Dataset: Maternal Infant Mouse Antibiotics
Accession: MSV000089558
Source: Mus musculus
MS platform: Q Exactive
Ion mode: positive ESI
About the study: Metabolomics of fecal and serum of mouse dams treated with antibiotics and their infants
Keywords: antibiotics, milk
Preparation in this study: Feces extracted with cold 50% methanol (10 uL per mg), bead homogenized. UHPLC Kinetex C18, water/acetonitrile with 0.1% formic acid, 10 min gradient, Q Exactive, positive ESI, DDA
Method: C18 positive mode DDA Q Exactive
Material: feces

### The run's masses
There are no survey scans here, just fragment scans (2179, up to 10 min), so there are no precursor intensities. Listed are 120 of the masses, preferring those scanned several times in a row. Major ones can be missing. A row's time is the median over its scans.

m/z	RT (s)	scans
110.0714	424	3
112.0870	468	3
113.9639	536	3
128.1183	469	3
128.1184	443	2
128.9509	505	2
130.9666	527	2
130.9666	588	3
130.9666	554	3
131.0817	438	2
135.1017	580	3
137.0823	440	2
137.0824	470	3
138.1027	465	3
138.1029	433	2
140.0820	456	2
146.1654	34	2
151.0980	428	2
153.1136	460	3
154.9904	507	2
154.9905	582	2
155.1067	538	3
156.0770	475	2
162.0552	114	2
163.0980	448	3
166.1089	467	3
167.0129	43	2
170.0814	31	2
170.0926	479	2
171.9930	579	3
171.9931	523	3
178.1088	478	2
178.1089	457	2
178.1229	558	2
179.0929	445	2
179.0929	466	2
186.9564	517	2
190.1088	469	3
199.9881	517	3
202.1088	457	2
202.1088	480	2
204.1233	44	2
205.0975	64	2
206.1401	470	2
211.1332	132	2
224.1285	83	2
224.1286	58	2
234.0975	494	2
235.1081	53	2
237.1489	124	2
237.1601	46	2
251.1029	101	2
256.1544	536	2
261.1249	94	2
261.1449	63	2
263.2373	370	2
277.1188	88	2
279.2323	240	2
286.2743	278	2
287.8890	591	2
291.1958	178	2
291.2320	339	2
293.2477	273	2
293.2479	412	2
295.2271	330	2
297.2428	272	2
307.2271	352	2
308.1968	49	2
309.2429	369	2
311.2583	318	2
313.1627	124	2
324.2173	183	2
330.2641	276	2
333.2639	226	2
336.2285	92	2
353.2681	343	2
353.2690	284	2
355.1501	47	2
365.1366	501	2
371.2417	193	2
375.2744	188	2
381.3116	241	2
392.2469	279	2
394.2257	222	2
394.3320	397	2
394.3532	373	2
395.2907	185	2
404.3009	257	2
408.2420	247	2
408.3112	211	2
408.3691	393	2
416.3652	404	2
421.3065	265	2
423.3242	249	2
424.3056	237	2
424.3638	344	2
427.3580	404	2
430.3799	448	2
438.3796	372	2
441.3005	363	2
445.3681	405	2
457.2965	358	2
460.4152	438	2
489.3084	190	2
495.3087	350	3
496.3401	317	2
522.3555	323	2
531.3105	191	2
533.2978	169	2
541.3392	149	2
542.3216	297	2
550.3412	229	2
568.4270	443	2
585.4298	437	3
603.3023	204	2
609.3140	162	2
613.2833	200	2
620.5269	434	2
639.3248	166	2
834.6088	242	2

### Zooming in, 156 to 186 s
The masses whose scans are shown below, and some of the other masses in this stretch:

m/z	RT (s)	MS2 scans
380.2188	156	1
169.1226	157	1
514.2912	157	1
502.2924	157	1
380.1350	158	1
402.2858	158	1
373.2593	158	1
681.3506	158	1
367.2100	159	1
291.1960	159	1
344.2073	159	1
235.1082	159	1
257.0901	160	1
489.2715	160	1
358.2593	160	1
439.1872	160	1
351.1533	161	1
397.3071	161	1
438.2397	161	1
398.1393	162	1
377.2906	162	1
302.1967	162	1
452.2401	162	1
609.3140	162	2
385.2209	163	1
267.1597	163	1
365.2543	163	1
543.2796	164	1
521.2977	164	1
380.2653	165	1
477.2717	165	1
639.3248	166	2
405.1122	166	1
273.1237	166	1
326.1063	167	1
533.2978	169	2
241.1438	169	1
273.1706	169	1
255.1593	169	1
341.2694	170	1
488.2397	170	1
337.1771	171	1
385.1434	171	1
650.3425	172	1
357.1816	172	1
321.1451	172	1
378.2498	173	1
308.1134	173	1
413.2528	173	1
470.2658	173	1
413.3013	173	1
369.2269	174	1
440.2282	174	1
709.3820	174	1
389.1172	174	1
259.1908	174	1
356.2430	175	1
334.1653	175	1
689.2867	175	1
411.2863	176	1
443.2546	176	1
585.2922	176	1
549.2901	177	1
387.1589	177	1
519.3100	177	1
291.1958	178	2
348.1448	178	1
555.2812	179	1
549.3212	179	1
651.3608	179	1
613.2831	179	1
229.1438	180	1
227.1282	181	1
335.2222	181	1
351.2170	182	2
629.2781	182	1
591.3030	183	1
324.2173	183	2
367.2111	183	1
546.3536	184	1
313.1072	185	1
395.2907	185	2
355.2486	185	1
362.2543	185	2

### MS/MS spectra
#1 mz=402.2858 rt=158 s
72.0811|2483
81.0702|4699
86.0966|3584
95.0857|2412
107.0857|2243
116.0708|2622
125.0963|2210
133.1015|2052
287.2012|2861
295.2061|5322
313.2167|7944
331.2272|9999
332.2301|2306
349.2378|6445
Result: Fragments with one fitting formula: 116.0708 C5H10NO2+, 95.0857 C7H11+, 86.0966 C5H12N+, 81.0702 C6H9+, 72.0811 C4H10N+. Possible markers: 86.0966 (leucine or isoleucine immonium). Ranked ion formulas (unconfirmed): C21H40NO6+, score 0.51.

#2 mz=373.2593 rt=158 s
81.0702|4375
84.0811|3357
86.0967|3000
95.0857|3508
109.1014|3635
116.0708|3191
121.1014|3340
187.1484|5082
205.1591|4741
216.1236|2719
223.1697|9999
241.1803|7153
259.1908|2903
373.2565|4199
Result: Fragments with one fitting formula: 116.0708 C5H10NO2+, 109.1014 C8H13+, 95.0857 C7H11+, 84.0811 C5H10N+, 81.0702 C6H9+. Possible markers: 84.0811 (lysine or pipecolate immonium).

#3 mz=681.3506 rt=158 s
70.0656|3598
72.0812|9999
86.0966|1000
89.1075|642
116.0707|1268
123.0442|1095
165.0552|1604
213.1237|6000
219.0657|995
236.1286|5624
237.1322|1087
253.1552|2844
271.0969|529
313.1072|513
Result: Fragments with one fitting formula: 123.0442 C7H7O2+, 116.0707 C5H10NO2+, 86.0966 C5H12N+, 72.0812 C4H10N+, 70.0656 C4H8N+. Possible markers: 70.0656 (proline immonium).

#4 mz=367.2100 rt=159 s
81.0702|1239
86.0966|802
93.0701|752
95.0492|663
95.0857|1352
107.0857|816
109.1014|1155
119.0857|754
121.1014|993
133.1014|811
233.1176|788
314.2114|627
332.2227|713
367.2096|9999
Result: Fragments with one fitting formula: 133.1014 C10H13+, 109.1014 C8H13+, 107.0857 C8H11+, 95.0857 C7H11+, 81.0702 C6H9+.

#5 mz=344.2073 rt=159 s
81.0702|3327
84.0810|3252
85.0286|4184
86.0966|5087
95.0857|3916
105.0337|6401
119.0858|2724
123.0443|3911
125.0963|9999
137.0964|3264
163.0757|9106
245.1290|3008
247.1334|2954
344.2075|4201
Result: A weak lead: CAR 10:2;O2, C17H29NO6, [M+H]+. A better scan would help confirm this. Estimated probability 0.66.

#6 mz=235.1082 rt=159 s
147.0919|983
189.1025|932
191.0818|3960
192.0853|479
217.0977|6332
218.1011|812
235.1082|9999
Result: Losses from the precursor: H2O to 217.0977, CH2O2 to 189.1025. [M+H]+ of C12H14N2O3; best candidate, uncertain: 4-(2-hydroxyethyl)-6,7-dimethyl-1H-quinoxaline-2,3-dione, Cc1cc2[nH]c(=O)c(=O)n(CCO)c2cc1C. Estimated probability 0.56.
Chance of each structure for C12H14N2O3 [M+H]+:
  4-(2-hydroxyethyl)-6,7-dimethyl-1H-quinoxaline-2,3-dione, Cc1cc2[nH]c(=O)c(=O)n(CCO)c2cc1C (0.56)
  something else (0.44)

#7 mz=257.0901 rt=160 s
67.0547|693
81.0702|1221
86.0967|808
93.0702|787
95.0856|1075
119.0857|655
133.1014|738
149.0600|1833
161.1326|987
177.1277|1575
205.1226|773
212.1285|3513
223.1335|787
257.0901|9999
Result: Comes out with scan 6, and together they fit one molecule, C12H14N2O3, as [M+H]+ there and [M+Na]+ here. So this ion is probably C12H14N2NaO3+.

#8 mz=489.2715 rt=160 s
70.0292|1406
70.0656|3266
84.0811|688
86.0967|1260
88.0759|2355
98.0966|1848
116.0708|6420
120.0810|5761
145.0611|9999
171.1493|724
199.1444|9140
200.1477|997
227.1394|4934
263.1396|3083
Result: Ion formula probably C25H37N4O6+. Estimated probability 0.64.

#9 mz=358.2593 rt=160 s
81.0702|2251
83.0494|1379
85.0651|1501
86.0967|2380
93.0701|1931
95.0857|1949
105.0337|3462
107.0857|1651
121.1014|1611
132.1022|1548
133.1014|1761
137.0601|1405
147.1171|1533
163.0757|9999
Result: Ion formula probably C19H36NO5+. Estimated probability 0.89.

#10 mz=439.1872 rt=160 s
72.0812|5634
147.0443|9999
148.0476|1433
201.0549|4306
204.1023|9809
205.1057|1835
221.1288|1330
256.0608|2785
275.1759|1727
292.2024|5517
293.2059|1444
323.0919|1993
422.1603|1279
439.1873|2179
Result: Losses from the precursor: NH3 to 422.1603. Ion C24H27N2O6+, likely [M+H]+ of C24H26N2O6; structure open. A better scan would help confirm this. Estimated probability 0.77.

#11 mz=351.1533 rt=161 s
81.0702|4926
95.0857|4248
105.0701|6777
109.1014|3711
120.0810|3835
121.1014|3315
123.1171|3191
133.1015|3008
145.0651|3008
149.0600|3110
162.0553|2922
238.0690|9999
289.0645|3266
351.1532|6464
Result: Ion C15H24N2NaO6+, likely [M+Na]+ of C15H24N2O6; structure open. Another ion of the same compound would help confirm this. Estimated probability 0.74.

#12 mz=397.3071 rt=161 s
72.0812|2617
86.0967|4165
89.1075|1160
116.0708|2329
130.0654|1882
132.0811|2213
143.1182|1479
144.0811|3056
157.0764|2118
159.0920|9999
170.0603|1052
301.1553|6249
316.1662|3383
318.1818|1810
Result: Ion C22H41N2O4+, likely [M+H]+ of C22H40N2O4; structure open. A better scan would help confirm this. Estimated probability 0.76.

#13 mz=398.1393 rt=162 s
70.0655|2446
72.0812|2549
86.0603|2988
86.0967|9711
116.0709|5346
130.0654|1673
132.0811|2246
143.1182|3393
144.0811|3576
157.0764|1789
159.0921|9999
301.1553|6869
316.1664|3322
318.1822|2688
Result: Losses from the precursor: SO3 to 318.1822. Ion formula probably C17H24N3O6S+. Estimated probability 0.50.

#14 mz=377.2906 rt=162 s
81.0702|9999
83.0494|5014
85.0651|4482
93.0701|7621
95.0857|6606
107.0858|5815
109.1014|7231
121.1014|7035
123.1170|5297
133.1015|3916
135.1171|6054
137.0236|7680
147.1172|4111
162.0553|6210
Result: Fragments with one fitting formula: 135.1171 C10H15+, 109.1014 C8H13+, 95.0857 C7H11+, 93.0701 C7H9+, 81.0702 C6H9+.

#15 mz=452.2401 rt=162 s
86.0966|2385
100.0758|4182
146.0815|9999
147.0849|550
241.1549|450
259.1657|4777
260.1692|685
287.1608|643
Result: Ion C22H34N3O7+, likely [M+H]+ of C22H33N3O7; structure open. Estimated probability 0.90. Class: Carboxylic acids and derivatives.

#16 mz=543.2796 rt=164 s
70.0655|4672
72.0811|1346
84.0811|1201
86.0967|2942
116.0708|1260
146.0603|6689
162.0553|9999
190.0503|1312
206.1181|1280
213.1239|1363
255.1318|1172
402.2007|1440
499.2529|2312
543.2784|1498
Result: Ion C26H40N4NaO7+, likely [M+Na]+ of C26H40N4O7; structure open. Another ion of the same compound would help confirm this. Estimated probability 0.92.

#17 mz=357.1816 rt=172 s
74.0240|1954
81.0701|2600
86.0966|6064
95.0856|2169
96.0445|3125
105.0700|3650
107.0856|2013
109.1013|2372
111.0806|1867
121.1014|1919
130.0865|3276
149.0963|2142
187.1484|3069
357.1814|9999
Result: Fragments with one fitting formula: 130.0865 C6H12NO2+, 105.0700 C8H9+, 96.0445 C5H6NO+, 86.0966 C5H12N+, 81.0701 C6H9+. Possible markers: 86.0966 (leucine or isoleucine immonium). Ranked ion formulas (unconfirmed): C20H25N2O4+, score 0.78. Top candidate: [M+H]+ of C20H24N2O4.

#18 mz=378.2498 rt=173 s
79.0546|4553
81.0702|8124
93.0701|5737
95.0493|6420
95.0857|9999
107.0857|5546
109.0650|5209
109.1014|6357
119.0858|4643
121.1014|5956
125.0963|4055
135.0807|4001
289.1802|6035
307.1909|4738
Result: Ion formula probably C18H36NO7+. Estimated probability 0.83.

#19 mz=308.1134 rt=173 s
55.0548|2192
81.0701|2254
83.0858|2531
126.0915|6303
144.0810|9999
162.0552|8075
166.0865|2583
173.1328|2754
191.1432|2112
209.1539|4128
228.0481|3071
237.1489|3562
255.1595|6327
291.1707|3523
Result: Losses from the precursor: C6H10O4 to 162.0552. Fragments with one fitting formula: 144.0810 C10H10N+, 126.0915 C7H12NO+, 83.0858 C6H11+, 81.0701 C6H9+, 55.0548 C4H7+.

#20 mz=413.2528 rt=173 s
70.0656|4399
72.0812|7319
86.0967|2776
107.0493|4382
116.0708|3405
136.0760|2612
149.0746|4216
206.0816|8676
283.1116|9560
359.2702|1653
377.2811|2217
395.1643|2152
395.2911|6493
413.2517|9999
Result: Fragments with one fitting formula: 116.0708 C5H10NO2+, 107.0493 C7H7O+, 86.0967 C5H12N+, 72.0812 C4H10N+, 70.0656 C4H8N+. Possible markers: 86.0967 (leucine or isoleucine immonium), 70.0656 (proline immonium).

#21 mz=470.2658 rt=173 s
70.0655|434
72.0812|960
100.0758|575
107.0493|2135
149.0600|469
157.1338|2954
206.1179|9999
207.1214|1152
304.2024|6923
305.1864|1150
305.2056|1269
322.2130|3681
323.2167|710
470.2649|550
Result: Ion formula probably C26H36N3O5+. Estimated probability 0.57.
Chance of each structure for C26H35N3O5 [M+H]+:
  O=CNCCCCN(CCCNC(=O)CCc1ccc(O)cc1)C(=O)CCc1ccc(O)cc1 (in silico) (0.13)
  something else (0.87)

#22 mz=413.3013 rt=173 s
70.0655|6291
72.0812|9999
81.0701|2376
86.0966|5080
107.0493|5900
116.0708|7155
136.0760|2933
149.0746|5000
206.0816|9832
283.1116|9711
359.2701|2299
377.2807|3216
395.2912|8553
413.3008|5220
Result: Losses from the precursor: H2O to 395.2912, 2 H2O to 377.2807, 3 H2O to 359.2701. Ion C22H41N2O5+, likely [M+H]+ of C22H40N2O5; structure open. Estimated probability 0.75.

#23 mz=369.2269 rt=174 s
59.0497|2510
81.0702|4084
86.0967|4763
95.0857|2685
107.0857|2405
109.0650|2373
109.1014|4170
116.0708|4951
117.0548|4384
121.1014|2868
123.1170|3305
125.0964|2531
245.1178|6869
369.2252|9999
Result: Fragments with one fitting formula: 117.0548 C5H9O3+, 116.0708 C5H10NO2+, 109.1014 C8H13+, 86.0967 C5H12N+, 81.0702 C6H9+. Possible markers: 86.0967 (leucine or isoleucine immonium).

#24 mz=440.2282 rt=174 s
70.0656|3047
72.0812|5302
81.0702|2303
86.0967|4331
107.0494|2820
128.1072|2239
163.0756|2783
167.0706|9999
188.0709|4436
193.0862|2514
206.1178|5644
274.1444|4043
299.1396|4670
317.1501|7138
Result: The ion is C22H34NO8+. Estimated probability 0.94.

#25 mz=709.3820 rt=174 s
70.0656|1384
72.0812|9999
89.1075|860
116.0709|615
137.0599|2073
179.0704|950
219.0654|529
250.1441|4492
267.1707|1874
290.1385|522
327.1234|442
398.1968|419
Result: Fragments with one fitting formula: 116.0709 C5H10NO2+, 89.1075 C4H13N2+, 72.0812 C4H10N+, 70.0656 C4H8N+. Ranked ion formulas (unconfirmed): C38H53N4O9+, score 0.10.

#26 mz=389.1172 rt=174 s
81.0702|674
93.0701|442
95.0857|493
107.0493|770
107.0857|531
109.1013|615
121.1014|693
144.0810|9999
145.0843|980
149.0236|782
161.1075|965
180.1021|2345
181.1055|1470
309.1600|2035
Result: Losses from the precursor: SO3 to 309.1600. Ion C19H21N2O5S+, likely [M+H]+ of C19H20N2O5S; structure open. Estimated probability 0.89.
Chance of each structure for C19H20N2O5S [M+H]+:
  O=C(CCc1ccc(OS(=O)(=O)O)cc1)NCCc1c[nH]c2ccccc12 (in silico) (0.22)
  something else (0.78)

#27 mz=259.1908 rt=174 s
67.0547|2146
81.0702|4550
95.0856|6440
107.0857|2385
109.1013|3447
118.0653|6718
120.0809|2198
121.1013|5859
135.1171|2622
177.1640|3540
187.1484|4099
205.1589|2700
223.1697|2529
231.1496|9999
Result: Losses from the precursor: 2 H2O to 223.1697, 3 H2O to 205.1589. Fragments with one fitting formula: 120.0809 C8H10N+, 118.0653 C8H8N+, 109.1013 C8H13+, 95.0856 C7H11+, 81.0702 C6H9+. Possible markers: 120.0809 (phenylalanine immonium).

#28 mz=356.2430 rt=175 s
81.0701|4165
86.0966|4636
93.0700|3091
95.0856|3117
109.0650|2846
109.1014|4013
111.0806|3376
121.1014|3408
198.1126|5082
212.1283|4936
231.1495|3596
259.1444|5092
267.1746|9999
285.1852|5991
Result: Ion C19H34NO5+, likely [M+H]+ of C19H33NO5; structure open. A better scan would help confirm this. Estimated probability 0.74.

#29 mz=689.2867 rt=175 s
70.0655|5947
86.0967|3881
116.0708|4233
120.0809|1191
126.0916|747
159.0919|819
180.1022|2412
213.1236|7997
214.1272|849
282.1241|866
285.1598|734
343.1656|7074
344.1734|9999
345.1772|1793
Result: Fragments with one fitting formula: 159.0919 C10H11N2+, 120.0809 C8H10N+, 116.0708 C5H10NO2+, 86.0967 C5H12N+, 70.0655 C4H8N+. Possible markers: 86.0967 (leucine or isoleucine immonium), 70.0655 (proline immonium).

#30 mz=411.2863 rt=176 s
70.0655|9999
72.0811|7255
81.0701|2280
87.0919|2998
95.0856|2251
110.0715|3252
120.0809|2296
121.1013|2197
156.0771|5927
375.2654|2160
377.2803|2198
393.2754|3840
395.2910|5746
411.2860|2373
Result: Losses from the precursor: H2O to 393.2754, 2 H2O to 375.2654. Ion formula probably C22H39N2O5+. Another ion of the same compound would help confirm this. Estimated probability 0.51.

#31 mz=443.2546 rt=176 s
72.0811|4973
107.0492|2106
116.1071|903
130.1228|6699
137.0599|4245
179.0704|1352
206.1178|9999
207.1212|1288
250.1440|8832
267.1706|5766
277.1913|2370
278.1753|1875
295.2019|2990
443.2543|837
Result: Ion C25H35N2O5+, likely [M+H]+ of C25H34N2O5; structure open. Estimated probability 0.76.
Chance of each structure for C25H34N2O5 [M+H]+:
  O=C(CCc1ccc(O)cc1)NCCCN(CCCCO)C(=O)CCc1ccc(O)cc1 (in silico) (0.18)
  something else (0.82)

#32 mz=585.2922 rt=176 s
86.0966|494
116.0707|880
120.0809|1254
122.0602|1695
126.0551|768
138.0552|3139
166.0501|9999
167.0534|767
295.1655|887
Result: Ion formula probably C30H41N4O8+. Another ion of the same compound would help confirm this. Estimated probability 0.64.

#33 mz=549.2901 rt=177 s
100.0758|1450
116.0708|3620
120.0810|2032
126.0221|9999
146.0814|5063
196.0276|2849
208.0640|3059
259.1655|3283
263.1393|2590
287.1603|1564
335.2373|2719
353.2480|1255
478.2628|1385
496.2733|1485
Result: Fragments with one fitting formula: 146.0814 C6H12NO3+, 120.0810 C8H10N+, 116.0708 C5H10NO2+, 100.0758 C5H10NO+. Possible markers: 120.0810 (phenylalanine immonium).

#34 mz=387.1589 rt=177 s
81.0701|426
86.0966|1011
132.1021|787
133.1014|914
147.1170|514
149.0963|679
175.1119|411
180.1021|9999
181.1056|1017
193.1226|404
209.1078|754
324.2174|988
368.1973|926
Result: Fragments with one fitting formula: 149.0963 C10H13O+, 147.1170 C11H15+, 133.1014 C10H13+, 132.1021 C6H14NO2+, 86.0966 C5H12N+. Ranked ion formulas (unconfirmed): C17H27N2O6S+, score 0.27; C20H24ClN4O2+, score 0.17.

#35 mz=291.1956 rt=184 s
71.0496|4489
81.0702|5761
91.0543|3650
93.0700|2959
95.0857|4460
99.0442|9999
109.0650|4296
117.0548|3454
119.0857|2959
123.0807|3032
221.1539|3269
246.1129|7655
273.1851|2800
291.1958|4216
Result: The ion is C18H27O3+. Estimated probability 1.00.

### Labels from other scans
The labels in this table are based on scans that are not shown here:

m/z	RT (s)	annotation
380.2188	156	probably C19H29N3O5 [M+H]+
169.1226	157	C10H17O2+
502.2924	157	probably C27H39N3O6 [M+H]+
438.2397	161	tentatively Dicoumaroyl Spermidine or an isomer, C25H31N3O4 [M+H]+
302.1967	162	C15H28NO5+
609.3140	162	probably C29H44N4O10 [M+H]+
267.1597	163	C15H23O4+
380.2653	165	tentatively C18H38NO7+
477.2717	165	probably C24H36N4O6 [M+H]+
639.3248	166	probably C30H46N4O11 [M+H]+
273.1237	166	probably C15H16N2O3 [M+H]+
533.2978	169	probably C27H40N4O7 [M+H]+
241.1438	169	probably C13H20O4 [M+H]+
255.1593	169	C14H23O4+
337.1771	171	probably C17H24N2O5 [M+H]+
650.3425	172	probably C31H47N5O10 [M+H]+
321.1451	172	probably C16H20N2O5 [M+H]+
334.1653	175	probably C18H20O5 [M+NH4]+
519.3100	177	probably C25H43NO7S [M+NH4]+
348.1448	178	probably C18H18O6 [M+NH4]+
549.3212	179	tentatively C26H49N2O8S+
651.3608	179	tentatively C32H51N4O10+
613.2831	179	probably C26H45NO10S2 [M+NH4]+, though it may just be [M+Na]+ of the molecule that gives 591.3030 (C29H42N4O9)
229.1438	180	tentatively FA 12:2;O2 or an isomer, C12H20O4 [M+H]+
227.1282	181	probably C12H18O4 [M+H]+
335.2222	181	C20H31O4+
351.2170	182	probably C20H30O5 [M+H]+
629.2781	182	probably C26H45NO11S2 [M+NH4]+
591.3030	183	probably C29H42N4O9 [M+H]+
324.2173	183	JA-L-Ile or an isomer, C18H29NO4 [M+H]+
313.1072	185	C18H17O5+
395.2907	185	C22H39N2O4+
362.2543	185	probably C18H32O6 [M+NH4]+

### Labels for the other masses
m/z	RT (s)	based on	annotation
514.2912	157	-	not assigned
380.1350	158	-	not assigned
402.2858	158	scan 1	not assigned
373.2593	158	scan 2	not assigned
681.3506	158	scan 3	not assigned
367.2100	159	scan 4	not assigned
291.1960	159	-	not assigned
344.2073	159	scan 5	tentatively CAR 10:2;O2, C17H29NO6 [M+H]+
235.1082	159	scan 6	tentatively 4-(2-hydroxyethyl)-6,7-dimethyl-1H-quinoxaline-2,3-dione, C12H14N2O3 [M+H]+
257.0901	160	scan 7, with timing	probably [M+Na]+ of the molecule that gives 235.1082 (C12H14N2O3)
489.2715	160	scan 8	tentatively C25H37N4O6+
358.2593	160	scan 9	tentatively C19H36NO5+
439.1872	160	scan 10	probably C24H26N2O6 [M+H]+
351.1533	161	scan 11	probably C15H24N2O6 [M+Na]+
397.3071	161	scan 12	probably C22H40N2O4 [M+H]+
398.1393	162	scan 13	tentatively C17H24N3O6S+
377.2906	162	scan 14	not assigned
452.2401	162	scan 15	probably C22H33N3O7 [M+H]+
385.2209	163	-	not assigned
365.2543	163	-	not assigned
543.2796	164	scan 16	probably C26H40N4O7 [M+Na]+
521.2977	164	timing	probably [M+H]+ of the molecule that gives 543.2796 (C26H40N4O7)
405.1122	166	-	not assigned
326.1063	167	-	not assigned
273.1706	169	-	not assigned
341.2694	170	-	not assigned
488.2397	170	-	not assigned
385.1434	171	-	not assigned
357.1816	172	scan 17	not assigned
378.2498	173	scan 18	tentatively C18H36NO7+
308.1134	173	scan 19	not assigned
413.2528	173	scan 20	not assigned
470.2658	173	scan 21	tentatively C26H36N3O5+
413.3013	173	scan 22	probably C22H40N2O5 [M+H]+
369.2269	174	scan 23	not assigned
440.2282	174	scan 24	C22H34NO8+
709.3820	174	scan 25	not assigned
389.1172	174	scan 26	probably C19H20N2O5S [M+H]+
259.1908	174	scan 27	not assigned
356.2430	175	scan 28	probably C19H33NO5 [M+H]+
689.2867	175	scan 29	not assigned
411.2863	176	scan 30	tentatively C22H39N2O5+
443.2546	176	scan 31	probably C25H34N2O5 [M+H]+
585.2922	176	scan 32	tentatively C30H41N4O8+
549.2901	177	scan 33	not assigned
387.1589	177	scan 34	not assigned
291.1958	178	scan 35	C18H27O3+
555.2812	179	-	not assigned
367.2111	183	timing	probably [M+Na]+ of the molecule that gives 362.2543 (C18H32O6)
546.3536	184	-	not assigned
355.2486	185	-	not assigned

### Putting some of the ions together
- At 159 s, 2 masses probably come from one molecule, tentatively 4-(2-hydroxyethyl)-6,7-dimethyl-1H-quinoxaline-2,3-dione (C12H14N2O3): 235.1082 [M+H]+ and 257.0901 [M+Na]+.
- At 164 s, 2 masses probably come from one molecule, C26H40N4O7: 543.2796 [M+Na]+ and 521.2977 [M+H]+.
- At 185 s, 2 masses probably come from one molecule, C18H32O6: 362.2543 [M+NH4]+ and 367.2111 [M+Na]+.